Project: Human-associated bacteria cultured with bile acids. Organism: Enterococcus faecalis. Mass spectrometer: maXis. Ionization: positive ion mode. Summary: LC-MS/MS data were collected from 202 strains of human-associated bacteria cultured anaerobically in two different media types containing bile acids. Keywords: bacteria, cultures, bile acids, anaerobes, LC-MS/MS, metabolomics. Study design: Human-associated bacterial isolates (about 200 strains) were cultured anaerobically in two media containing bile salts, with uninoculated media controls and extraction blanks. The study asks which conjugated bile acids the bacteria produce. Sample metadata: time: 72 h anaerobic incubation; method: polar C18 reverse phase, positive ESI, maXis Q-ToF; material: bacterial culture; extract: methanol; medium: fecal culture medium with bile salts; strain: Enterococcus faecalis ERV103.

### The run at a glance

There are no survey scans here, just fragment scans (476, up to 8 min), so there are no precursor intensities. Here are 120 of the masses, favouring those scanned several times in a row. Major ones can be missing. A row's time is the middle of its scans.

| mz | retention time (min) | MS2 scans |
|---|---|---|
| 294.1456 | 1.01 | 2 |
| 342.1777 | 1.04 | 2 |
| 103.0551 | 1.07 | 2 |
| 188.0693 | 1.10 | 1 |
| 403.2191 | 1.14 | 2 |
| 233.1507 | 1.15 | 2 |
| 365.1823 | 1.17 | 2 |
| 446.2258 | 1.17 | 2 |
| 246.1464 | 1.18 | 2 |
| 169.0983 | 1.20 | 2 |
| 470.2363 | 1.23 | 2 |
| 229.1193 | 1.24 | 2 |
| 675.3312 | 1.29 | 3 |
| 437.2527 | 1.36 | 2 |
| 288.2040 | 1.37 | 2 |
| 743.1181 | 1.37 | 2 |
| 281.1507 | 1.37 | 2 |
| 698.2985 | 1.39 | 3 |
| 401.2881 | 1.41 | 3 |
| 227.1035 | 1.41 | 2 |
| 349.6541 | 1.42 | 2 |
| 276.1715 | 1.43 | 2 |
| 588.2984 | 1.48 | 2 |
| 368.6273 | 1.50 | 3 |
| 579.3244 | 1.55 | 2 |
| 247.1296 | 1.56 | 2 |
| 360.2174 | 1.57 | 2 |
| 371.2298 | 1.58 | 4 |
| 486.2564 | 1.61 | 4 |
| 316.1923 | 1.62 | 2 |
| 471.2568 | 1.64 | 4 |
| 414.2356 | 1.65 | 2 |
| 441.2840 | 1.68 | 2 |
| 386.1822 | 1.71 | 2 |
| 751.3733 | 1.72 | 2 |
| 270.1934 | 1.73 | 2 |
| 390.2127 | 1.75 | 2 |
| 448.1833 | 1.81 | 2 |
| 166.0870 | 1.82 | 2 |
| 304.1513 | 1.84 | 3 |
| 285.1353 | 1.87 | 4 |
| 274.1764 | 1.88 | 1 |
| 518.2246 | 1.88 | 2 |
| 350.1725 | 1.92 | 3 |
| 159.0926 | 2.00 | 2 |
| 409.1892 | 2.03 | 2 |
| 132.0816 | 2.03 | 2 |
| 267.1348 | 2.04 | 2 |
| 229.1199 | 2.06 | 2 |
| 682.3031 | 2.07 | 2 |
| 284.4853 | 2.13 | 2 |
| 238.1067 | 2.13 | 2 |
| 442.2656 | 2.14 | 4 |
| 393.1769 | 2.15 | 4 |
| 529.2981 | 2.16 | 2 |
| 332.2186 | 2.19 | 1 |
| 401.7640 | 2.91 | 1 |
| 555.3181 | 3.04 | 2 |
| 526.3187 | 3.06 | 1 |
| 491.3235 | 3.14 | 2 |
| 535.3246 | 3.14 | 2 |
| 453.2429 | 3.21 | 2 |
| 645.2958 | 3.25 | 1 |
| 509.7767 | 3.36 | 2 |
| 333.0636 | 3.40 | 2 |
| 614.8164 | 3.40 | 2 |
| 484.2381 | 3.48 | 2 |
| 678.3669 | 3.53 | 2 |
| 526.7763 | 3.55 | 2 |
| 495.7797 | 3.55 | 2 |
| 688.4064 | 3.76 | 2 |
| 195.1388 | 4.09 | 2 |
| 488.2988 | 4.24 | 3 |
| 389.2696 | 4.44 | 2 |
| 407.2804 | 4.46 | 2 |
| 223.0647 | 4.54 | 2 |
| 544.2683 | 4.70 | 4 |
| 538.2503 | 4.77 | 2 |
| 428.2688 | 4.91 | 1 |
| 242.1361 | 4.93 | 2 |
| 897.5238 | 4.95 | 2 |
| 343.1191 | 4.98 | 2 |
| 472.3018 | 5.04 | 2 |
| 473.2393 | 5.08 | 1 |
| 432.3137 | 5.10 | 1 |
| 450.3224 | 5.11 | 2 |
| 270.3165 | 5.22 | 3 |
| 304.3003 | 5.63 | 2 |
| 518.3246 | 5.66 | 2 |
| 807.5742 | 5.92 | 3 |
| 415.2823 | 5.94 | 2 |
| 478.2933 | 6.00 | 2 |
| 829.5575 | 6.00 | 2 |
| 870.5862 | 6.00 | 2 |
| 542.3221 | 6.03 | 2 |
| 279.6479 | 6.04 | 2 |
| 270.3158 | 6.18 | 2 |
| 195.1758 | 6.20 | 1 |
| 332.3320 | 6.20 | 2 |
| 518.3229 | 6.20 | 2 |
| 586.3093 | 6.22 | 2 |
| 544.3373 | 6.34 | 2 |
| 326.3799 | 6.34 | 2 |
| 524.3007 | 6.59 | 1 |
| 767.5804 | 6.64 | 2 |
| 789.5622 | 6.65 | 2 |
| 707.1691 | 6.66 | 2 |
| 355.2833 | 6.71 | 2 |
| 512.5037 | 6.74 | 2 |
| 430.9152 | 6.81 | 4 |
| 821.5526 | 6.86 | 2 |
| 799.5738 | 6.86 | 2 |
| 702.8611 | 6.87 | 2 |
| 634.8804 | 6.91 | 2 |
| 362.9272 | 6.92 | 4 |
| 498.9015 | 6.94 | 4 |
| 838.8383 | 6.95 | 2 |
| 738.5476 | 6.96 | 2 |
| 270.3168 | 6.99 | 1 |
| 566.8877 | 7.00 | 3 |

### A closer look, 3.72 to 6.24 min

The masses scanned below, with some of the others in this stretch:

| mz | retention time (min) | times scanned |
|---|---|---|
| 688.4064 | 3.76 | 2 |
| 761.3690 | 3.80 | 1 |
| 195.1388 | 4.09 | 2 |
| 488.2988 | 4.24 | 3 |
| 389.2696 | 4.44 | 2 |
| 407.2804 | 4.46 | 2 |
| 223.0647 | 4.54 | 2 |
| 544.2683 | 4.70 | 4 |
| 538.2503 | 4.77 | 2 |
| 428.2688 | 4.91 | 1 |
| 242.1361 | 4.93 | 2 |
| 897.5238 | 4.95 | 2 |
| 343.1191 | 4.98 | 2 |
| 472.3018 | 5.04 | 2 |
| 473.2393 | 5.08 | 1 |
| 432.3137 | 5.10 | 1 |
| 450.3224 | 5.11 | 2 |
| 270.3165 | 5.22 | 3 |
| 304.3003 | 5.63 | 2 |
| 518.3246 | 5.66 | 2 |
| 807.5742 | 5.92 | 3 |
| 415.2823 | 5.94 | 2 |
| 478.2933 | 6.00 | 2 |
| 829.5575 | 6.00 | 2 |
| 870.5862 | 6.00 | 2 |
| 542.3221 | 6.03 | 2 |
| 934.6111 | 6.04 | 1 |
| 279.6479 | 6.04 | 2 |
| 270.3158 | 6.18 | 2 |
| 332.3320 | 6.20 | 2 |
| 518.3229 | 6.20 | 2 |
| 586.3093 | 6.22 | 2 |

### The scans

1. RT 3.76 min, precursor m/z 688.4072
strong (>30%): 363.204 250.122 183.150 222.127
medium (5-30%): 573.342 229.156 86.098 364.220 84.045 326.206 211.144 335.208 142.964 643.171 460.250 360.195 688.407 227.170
By mass alone: 86.098 C5H12N+, 84.045 C4H6NO+.

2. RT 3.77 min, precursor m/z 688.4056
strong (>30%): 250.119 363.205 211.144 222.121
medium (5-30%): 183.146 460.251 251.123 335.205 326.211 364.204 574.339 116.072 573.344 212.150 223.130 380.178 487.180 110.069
Tentative composition C34H54N7O8+.
Annotated peaks:
- 116.072 = C5H10NO2+
- 222.121 = C6H16N5O4+
- 223.130 = C8H19N2O5+
- 250.119 = C12H16N3O3+
- 364.204 = C22H26N3O2+
- 380.178 = C13H26N5O8+
- 460.251 = C18H34N7O7+

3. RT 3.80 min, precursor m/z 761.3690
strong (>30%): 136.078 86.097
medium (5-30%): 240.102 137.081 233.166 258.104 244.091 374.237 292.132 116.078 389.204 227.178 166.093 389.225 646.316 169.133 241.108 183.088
By mass alone: 86.097 C5H12N+.

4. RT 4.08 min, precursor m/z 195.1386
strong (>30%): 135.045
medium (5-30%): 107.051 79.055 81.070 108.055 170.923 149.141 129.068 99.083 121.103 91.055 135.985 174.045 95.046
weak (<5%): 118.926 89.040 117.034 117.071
Ion C12H19O2+, likely [M+H]+ of C12H18O2; structure open. Much of the strong signal is not assigned to this ion.

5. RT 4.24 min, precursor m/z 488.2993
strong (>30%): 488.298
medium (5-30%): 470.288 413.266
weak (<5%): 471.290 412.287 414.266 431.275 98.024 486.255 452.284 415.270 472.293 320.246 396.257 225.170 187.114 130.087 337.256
Likely glycocholic acid, CC(CCC(=O)NCC(=O)O)C1CCC2C3C(O)CC4CC(O)CCC4(C)C3CC(O)C12C or a close isomer (C26H43NO6, [M+Na]+). Likely class: Steroids and steroid derivatives.
Possible structures for C26H43NO6 [M+Na]+ (probability):
- glycocholic acid, CC(CCC(=O)NCC(=O)O)C1CCC2C3C(O)CC4CC(O)CCC4(C)C3CC(O)C12C, p=37%
- CC(CCC(=O)NCC(=O)O)C1CCC2C3CC(O)C4CC(O)CCC4(C)C3CC(O)C12C, p=11%
- CC(CCC(=O)NCC(=O)O)C1CCC2C3(O)CCC4CC(O)CCC4(C)C3CC(O)C12C, p=5%
- not listed, p=47%
Annotated peaks:
- 98.024 = C4H4NO2+
- 130.087 = C6H12NO2+
- 187.114 = C13H15O+
- 320.246 = C16H34NO5+
- 337.256 = C24H33O+
- 396.257 = C25H34NO3+
- 413.266 = C24H38NaO4+ (loss of C2H5NO2)
- 470.288 = C26H41NNaO5+ (loss of H2O)
- 488.298 = C26H43NNaO6+ (precursor)

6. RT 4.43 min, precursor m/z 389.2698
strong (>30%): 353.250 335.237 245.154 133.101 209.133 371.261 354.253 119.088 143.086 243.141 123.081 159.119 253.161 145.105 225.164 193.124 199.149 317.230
Ion formula C24H37O4+; adduct and structure open. Likely class: Steroids and steroid derivatives.
Annotated peaks:
- 123.081 = C8H11O+
- 133.101 = C10H13+
- 143.086 = C11H11+
- 193.124 = C12H17O2+
- 199.149 = C15H19+
- 209.133 = C16H17+
- 225.164 = C17H21+
- 243.141 = C16H19O2+
- 245.154 = C16H21O2+
- 317.230 = C24H29+
- 335.237 = C24H31O+ (loss of 3 H2O)
- 353.250 = C24H33O2+ (loss of 2 H2O)
- 371.261 = C24H35O3+ (loss of H2O)

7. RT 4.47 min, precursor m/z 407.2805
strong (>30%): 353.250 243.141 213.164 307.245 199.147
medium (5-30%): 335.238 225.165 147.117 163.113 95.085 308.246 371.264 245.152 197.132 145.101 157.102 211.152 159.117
[M+H]+ of 3-alpha-7-beta-12-keto (C24H38O5); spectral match. CC(CCC(=O)O)C1CCC2C3C(O)CC4CC(O)CCC4(C)C3CC(=O)C12C. Belongs to Steroids and steroid derivatives.
Annotated peaks:
- 95.085 = C7H11+
- 145.101 = C11H13+
- 147.117 = C11H15+
- 157.102 = C12H13+
- 159.117 = C12H15+
- 163.113 = C11H15O+
- 197.132 = C15H17+
- 213.164 = C16H21+
- 307.245 = C23H31+
- 335.238 = C24H31O+
- 353.250 = C24H33O2+ (loss of 3 H2O)

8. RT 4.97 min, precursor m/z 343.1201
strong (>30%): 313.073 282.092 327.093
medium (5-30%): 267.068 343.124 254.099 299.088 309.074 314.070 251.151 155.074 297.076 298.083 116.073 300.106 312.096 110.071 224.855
Ion C19H19O6+, likely [M+H]+ of C19H18O6; structure open. Likely class: Flavonoids.
Annotated peaks:
- 267.068 = C16H11O4+ (loss of C3H8O2)
- 282.092 = C17H14O4+•
- 297.076 = C17H13O5+ (loss of C2H6O)
- 313.073 = C17H13O6+ (loss of C2H6)

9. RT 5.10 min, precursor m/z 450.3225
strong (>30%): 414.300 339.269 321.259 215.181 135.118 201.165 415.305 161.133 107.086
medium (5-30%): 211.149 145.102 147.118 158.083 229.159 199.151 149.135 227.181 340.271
Glycoursodeoxycholic acid, CC(CCC(=O)NCC(=O)O)C1CCC2C3C(O)CC4CC(O)CCC4(C)C3CCC12C or a close isomer (C26H43NO5, [M+H]+). Likely class: Steroids and steroid derivatives.
Annotated peaks:
- 107.086 = C8H11+
- 135.118 = C10H15+
- 145.102 = C11H13+
- 147.118 = C11H15+
- 158.083 = C7H12NO3+
- 161.133 = C12H17+
- 199.151 = C15H19+
- 201.165 = C15H21+
- 211.149 = C16H19+
- 215.181 = C16H23+
- 227.181 = C17H23+
- 229.159 = C16H21O+
- 321.259 = C24H33+
- 339.269 = C24H35O+
- 414.300 = C26H40NO3+ (loss of 2 H2O)

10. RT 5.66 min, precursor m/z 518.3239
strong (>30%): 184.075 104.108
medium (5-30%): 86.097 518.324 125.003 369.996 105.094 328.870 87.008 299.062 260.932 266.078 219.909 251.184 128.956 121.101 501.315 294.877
lysophosphatidylcholine; LPC 18:3; C26H48NO7P; [M+H]+.
Annotated peaks:
- 86.097 = C5H12N+
- 87.008 = C3H3O3+
- 104.108 = C5H14NO+
- 121.101 = C9H13+
- 184.075 = C5H15NO4P+
- 518.324 = C26H49NO7P+ (precursor)

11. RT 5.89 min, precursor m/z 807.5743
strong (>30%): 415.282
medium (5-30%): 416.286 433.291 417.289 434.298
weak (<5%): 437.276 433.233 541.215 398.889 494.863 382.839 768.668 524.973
Ion formula C48H80NaO8+; adduct and structure open. Likely class: Steroids and steroid derivatives.
Annotated peaks:
- 415.282 = C24H40NaO4+

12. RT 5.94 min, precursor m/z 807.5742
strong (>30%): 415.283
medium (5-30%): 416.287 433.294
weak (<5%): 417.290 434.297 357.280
Ion formula C48H80NaO8+; adduct and structure open. Likely class: Steroids and steroid derivatives.
Annotated peaks:
- 415.283 = C24H40NaO4+

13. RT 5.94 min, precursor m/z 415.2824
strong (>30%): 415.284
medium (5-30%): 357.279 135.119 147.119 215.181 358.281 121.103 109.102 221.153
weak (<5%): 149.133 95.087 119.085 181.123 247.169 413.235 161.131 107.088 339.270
Ion formula C24H40NaO4+; adduct and structure open. Likely class: Steroids and steroid derivatives.
Annotated peaks:
- 95.087 = C7H11+
- 109.102 = C8H13+
- 119.085 = C9H11+
- 121.103 = C9H13+
- 149.133 = C11H17+
- 181.123 = C11H17O2+
- 215.181 = C16H23+
- 221.153 = C12H22NaO2+
- 415.284 = C24H40NaO4+ (precursor)

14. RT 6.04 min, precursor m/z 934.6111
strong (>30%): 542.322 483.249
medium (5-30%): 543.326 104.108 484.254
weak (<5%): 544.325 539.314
Tentative composition C50H90NNaO11P+. Another ion of the same compound would help confirm this.
Annotated peaks:
- 104.108 = C5H14NO+
- 542.322 = C26H50NNaO7P+

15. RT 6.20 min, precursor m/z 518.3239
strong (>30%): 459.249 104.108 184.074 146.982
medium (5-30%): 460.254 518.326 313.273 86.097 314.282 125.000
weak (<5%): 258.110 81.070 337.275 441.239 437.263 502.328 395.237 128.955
Ion formula C24H50NNaO7P+; adduct and structure open. Likely class: Glycerophospholipids.
Annotated peaks:
- 81.070 = C6H9+
- 86.097 = C5H12N+
- 104.108 = C5H14NO+
- 146.982 = C2H5NaO4P+
- 313.273 = C19H37O3+
- 459.249 = C21H41NaO7P+ (loss of C3H9N)
- 518.326 = C24H50NNaO7P+ (precursor)

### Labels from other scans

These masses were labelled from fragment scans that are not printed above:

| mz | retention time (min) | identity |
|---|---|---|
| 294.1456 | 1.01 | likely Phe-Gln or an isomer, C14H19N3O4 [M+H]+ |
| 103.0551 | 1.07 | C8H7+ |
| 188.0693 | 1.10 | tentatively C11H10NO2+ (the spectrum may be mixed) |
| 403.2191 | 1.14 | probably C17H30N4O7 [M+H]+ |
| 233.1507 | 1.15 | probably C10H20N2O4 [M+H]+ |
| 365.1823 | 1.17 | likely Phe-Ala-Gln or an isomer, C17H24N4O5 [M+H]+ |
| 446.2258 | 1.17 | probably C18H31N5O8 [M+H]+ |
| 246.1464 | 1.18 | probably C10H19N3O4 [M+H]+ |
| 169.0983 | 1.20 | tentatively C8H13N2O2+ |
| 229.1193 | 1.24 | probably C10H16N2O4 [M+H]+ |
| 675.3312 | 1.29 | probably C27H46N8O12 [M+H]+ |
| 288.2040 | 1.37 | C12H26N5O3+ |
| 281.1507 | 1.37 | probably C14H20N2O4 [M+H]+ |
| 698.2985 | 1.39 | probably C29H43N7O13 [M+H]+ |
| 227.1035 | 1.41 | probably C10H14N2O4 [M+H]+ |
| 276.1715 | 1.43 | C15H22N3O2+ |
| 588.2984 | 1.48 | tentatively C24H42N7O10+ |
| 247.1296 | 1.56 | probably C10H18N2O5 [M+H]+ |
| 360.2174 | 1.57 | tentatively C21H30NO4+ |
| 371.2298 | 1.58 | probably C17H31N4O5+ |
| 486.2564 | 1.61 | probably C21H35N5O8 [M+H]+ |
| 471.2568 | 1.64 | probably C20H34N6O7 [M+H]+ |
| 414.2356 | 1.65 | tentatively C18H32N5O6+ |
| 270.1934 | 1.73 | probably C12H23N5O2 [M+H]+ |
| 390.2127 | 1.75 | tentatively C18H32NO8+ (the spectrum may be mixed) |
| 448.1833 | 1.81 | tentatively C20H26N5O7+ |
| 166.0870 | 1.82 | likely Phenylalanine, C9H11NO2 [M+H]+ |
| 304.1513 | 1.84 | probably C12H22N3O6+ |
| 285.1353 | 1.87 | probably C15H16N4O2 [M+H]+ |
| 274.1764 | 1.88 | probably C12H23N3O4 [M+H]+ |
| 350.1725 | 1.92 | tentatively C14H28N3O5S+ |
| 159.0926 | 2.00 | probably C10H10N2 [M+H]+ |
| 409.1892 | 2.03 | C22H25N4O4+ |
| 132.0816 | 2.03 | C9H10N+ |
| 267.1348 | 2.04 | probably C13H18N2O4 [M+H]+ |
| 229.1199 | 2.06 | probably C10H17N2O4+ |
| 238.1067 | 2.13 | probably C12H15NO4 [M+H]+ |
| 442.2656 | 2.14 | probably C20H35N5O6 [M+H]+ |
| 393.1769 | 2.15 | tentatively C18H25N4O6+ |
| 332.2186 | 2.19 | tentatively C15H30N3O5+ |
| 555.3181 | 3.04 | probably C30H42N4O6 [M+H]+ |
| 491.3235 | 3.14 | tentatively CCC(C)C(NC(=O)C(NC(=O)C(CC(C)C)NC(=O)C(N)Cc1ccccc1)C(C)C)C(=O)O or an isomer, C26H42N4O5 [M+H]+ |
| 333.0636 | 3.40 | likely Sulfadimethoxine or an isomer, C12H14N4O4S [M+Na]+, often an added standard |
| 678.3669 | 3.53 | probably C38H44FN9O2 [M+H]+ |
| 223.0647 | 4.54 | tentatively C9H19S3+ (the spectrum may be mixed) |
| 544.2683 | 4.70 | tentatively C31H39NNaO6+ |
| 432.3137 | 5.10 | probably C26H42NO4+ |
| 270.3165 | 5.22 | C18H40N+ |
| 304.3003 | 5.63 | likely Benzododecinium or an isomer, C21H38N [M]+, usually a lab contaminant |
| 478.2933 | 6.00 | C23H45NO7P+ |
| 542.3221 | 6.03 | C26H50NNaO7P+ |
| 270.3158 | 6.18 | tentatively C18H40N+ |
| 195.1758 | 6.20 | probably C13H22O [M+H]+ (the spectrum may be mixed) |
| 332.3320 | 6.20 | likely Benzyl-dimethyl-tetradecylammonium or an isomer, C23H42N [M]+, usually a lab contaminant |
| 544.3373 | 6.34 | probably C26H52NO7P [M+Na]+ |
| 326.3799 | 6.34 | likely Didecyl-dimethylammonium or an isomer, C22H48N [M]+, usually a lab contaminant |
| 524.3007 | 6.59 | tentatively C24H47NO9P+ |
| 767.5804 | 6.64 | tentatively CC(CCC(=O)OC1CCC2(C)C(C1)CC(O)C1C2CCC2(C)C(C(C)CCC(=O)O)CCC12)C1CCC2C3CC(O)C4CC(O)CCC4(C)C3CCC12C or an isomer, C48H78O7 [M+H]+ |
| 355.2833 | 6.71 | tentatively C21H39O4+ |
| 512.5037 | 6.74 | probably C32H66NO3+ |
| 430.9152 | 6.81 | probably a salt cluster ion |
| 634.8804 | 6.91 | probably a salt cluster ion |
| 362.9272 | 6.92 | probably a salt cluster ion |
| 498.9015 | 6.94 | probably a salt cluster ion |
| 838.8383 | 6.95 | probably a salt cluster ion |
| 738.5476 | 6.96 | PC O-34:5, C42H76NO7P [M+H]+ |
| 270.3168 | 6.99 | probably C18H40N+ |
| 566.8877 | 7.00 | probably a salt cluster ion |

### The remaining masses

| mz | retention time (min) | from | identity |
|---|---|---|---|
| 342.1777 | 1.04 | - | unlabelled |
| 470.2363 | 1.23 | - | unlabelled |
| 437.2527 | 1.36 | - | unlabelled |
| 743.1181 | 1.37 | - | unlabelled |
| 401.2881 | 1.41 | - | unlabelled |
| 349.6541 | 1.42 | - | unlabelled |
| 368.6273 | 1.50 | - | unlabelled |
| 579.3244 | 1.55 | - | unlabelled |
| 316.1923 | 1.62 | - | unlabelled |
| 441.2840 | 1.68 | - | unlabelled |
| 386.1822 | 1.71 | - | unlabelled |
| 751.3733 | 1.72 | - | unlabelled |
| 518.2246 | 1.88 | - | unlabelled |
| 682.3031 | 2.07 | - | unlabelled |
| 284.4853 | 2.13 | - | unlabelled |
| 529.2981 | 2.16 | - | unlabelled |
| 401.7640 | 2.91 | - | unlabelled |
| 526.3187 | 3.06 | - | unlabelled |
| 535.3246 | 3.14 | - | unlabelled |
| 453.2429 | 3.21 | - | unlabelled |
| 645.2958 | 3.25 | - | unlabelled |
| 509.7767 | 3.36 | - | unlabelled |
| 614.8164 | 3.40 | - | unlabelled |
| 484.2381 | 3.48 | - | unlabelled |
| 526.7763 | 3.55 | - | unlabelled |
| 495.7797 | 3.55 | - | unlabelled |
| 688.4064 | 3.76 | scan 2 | tentatively C34H54N7O8+ |
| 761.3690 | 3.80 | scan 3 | unlabelled |
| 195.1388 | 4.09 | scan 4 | probably C12H18O2 [M+H]+ (the spectrum may be mixed) |
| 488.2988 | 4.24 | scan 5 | likely glycocholic acid or an isomer, C26H43NO6 [M+Na]+ |
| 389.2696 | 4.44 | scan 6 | C24H37O4+ |
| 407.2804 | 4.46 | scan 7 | putatively 3-alpha-7-beta-12-keto, C24H38O5 [M+H]+ |
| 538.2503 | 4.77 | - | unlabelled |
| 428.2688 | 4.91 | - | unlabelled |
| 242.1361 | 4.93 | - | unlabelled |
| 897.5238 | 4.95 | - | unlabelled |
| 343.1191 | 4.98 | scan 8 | probably C19H18O6 [M+H]+ |
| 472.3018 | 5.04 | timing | probably [M+Na]+ of the molecule that gives 450.3224 (Glycoursodeoxycholic acid or an isomer) |
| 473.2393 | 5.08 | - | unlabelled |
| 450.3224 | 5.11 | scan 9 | Glycoursodeoxycholic acid or an isomer, C26H43NO5 [M+H]+ |
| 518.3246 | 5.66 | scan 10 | LPC 18:3, C26H48NO7P [M+H]+ |
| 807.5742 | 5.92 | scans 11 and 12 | C48H80NaO8+ |
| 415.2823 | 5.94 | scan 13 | C24H40NaO4+ |
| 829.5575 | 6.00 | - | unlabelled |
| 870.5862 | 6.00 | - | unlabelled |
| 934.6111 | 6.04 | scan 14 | tentatively C50H90NNaO11P+ |
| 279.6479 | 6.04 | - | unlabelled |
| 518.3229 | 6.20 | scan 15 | C24H50NNaO7P+ |
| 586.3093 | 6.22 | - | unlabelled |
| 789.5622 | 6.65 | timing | probably [M+Na]+ of the molecule that gives 767.5804 (C48H78O7) |
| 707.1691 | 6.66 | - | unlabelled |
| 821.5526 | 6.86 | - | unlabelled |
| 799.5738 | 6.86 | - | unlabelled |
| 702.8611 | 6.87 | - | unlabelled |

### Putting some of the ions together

- At 5.11 min, 2 masses probably come from one molecule, Glycoursodeoxycholic acid or an isomer (C26H43NO5): 450.3224 [M+H]+ and 472.3018 [M+Na]+.
- At 6.64 min, 2 masses probably come from one molecule, tentatively CC(CCC(=O)OC1CCC2(C)C(C1)CC(O)C1C2CCC2(C)C(C(C)CCC(=O)O)CCC12)C1CCC2C3CC(O)C4CC(O)CCC4(C)C3CCC12C or an isomer (C48H78O7): 767.5804 [M+H]+ and 789.5622 [M+Na]+.